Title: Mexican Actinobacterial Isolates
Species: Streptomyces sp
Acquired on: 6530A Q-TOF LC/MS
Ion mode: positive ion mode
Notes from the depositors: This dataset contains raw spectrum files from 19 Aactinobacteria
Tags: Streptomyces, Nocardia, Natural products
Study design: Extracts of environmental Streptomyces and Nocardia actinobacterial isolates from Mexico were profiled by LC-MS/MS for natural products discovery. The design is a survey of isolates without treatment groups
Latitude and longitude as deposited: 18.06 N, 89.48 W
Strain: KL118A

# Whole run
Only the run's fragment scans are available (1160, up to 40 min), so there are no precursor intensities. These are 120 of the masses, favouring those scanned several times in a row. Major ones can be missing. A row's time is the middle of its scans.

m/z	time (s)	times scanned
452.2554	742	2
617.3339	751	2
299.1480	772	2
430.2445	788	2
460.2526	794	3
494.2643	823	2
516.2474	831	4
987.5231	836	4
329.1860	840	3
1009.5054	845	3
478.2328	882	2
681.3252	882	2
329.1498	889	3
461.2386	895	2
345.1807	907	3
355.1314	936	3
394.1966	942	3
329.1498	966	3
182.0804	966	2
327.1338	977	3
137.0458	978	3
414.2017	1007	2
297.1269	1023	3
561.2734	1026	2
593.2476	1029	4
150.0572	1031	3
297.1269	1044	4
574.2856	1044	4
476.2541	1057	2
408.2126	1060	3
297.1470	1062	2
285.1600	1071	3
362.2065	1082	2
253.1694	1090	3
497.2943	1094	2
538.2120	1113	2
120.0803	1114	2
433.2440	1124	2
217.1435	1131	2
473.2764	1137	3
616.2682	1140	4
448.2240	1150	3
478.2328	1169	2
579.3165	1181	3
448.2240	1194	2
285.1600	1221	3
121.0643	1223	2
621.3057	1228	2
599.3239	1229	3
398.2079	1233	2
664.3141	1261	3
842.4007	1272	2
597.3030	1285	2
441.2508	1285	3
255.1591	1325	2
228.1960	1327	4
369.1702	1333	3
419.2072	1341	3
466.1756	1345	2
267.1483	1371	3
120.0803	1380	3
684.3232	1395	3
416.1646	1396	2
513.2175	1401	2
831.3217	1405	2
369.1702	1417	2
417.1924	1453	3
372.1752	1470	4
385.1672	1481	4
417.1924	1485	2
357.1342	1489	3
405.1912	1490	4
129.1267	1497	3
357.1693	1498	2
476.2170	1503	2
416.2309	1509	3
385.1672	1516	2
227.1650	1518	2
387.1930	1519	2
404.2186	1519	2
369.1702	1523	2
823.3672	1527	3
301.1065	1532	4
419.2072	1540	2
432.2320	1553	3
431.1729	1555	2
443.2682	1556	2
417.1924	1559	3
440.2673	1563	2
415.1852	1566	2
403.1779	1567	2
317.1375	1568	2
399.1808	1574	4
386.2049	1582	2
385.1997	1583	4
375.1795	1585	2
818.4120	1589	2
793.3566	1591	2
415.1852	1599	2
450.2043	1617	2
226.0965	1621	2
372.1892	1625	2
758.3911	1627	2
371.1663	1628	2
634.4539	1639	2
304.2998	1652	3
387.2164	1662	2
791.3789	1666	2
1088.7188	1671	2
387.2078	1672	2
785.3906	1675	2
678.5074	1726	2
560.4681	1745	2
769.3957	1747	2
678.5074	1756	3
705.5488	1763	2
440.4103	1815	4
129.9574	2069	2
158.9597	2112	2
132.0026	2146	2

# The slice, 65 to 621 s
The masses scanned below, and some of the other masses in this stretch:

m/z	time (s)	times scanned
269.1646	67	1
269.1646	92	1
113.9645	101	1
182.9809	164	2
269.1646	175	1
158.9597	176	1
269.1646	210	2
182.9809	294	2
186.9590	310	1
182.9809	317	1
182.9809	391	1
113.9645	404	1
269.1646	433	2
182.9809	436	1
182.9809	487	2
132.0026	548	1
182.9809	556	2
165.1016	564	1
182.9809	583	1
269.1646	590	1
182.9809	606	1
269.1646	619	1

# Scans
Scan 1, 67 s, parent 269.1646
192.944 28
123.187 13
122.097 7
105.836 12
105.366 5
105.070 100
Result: [M+H]+ of C17H20N2O; best candidate, uncertain: 1,3-Diphenethylurea, O=C(NCCc1ccccc1)NCCc1ccccc1. Likely class: Benzene and substituted derivatives.
Fragment ions: 105.070 C8H9+ (C9H12N2O lost); 122.097 C8H12N+ (C9H9NO lost)
Candidates for C17H20N2O [M+H]+, with the chance of each: 1,3-Diphenethylurea, O=C(NCCc1ccccc1)NCCc1ccccc1 0.68; other 0.32

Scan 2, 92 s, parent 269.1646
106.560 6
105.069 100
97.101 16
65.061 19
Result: Ion C17H21N2O+, likely [M+H]+ of C17H20N2O; structure open.
Fragment ions: 97.101 C7H13+ (C10H8N2O lost); 105.069 C8H9+ (C9H12N2O lost)
Candidates for C17H20N2O [M+H]+, with the chance of each: 1,3-Diphenethylurea, O=C(NCCc1ccccc1)NCCc1ccccc1 0.42; other 0.58

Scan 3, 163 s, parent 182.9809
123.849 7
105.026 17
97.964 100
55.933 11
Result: Best ion formula, uncertain: C3H4ClN2O5+.

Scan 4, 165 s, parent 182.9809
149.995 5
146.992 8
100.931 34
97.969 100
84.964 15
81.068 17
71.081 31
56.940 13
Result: Likely inorganic or metal-containing ion. This scan alone may not settle the call.

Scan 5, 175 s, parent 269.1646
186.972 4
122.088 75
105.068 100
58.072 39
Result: Best ion formula, uncertain: C17H21N2O+. Much of the strong signal is not assigned to this ion.

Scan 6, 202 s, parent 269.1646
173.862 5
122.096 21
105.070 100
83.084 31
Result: [M+H]+ of C17H20N2O; best candidate, uncertain: 1,3-Diphenethylurea, O=C(NCCc1ccccc1)NCCc1ccccc1. Likely class: Benzene and substituted derivatives.
Fragment ions: 83.084 C6H11+ (C11H10N2O lost); 105.070 C8H9+ (C9H12N2O lost); 122.096 C8H12N+ (C9H9NO lost)
Candidates for C17H20N2O [M+H]+, with the chance of each: 1,3-Diphenethylurea, O=C(NCCc1ccccc1)NCCc1ccccc1 0.68; other 0.32

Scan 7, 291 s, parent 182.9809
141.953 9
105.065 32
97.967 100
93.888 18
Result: Likely inorganic or metal-containing ion. This scan alone may not settle the call.

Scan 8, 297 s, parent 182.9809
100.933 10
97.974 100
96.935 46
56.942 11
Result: Likely inorganic or metal-containing ion. This scan alone may not settle the call.

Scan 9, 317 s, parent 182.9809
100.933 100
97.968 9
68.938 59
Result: Likely inorganic or metal-containing ion. This scan alone may not settle the call.

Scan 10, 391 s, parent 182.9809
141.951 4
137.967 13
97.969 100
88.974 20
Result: Likely inorganic or metal-containing ion. This scan alone may not settle the call.

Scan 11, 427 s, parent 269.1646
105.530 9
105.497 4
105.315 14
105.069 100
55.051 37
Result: Tentatively 1,3-Diphenethylurea, O=C(NCCc1ccccc1)NCCc1ccccc1 or a related isomer (C17H20N2O, [M+H]+).
Fragment ions: 105.069 C8H9+ (C9H12N2O lost)
Candidates for C17H20N2O [M+H]+, with the chance of each: 1,3-Diphenethylurea, O=C(NCCc1ccccc1)NCCc1ccccc1 0.46; other 0.54

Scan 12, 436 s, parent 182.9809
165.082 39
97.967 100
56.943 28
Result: Likely inorganic or metal-containing ion. This scan alone may not settle the call.

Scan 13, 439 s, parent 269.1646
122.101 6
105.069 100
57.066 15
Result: [M+H]+ of C17H20N2O; best candidate, uncertain: 1,3-Diphenethylurea, O=C(NCCc1ccccc1)NCCc1ccccc1. Likely class: Benzene and substituted derivatives.
Fragment ions: 105.069 C8H9+ (C9H12N2O lost)
Candidates for C17H20N2O [M+H]+, with the chance of each: 1,3-Diphenethylurea, O=C(NCCc1ccccc1)NCCc1ccccc1 0.65; other 0.35

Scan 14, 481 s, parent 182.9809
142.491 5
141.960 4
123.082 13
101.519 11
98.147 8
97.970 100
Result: Likely inorganic or metal-containing ion. This scan alone may not settle the call.

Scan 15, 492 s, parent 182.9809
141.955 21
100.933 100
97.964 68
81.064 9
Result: Likely inorganic or metal-containing ion. This scan alone may not settle the call.

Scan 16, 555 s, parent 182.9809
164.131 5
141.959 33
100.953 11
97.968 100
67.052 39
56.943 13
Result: Likely inorganic or metal-containing ion.

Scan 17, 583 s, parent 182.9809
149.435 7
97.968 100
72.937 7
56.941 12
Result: Likely inorganic or metal-containing ion.

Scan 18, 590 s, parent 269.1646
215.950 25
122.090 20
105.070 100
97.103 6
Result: Best ion formula, uncertain: C17H21N2O+.
Fragment ions: 97.103 C7H13+ (C10H8N2O lost); 105.070 C8H9+ (C9H12N2O lost)
Candidates for C17H20N2O [M+H]+, with the chance of each: 1,3-Diphenethylurea, O=C(NCCc1ccccc1)NCCc1ccccc1 0.42; other 0.58

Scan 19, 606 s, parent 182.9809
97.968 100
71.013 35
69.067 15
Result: Likely inorganic or metal-containing ion. This scan alone may not settle the call.

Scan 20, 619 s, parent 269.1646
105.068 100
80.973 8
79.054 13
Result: Best ion formula, uncertain: C17H21N2O+.
Fragment ions: 79.054 C6H7+ (C11H14N2O lost); 105.068 C8H9+ (C9H12N2O lost)
Candidates for C17H20N2O [M+H]+, with the chance of each: 1,3-Diphenethylurea, O=C(NCCc1ccccc1)NCCc1ccccc1 0.42; 1,3-bis[(4-methylphenyl)methyl]urea, Cc1ccc(CNC(=O)NCc2ccc(C)cc2)cc1 0.03; other 0.55

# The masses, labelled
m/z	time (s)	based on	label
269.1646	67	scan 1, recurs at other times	tentatively 1,3-Diphenethylurea, C17H20N2O [M+H]+ (perhaps background, or a peak's tail)
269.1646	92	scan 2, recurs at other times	probably C17H20N2O [M+H]+ (perhaps background, or a peak's tail)
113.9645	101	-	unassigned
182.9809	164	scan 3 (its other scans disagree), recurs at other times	tentatively C3H4ClN2O5+ (perhaps background, or a peak's tail)
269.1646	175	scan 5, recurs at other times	tentatively C17H21N2O+ (the spectrum may be mixed) (perhaps background, or a peak's tail)
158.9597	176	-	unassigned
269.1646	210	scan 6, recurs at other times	tentatively 1,3-Diphenethylurea, C17H20N2O [M+H]+ (perhaps background, or a peak's tail)
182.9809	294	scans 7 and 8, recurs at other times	probably an inorganic or metal-containing ion (perhaps background, or a peak's tail)
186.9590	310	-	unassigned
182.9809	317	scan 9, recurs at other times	probably an inorganic or metal-containing ion (perhaps background, or a peak's tail)
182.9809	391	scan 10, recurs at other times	probably an inorganic or metal-containing ion (perhaps background, or a peak's tail)
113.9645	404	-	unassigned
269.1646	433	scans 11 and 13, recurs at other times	tentatively 1,3-Diphenethylurea or an isomer, C17H20N2O [M+H]+ (perhaps background, or a peak's tail)
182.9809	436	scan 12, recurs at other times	probably an inorganic or metal-containing ion (perhaps background, or a peak's tail)
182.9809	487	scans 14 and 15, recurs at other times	probably an inorganic or metal-containing ion (perhaps background, or a peak's tail)
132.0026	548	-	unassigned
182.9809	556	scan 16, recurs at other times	probably an inorganic or metal-containing ion (perhaps background, or a peak's tail)
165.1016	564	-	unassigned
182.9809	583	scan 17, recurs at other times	probably an inorganic or metal-containing ion (perhaps background, or a peak's tail)
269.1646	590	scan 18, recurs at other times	tentatively C17H21N2O+ (perhaps background, or a peak's tail)
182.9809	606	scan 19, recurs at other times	probably an inorganic or metal-containing ion (perhaps background, or a peak's tail)
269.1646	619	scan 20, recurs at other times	tentatively C17H21N2O+ (perhaps background, or a peak's tail)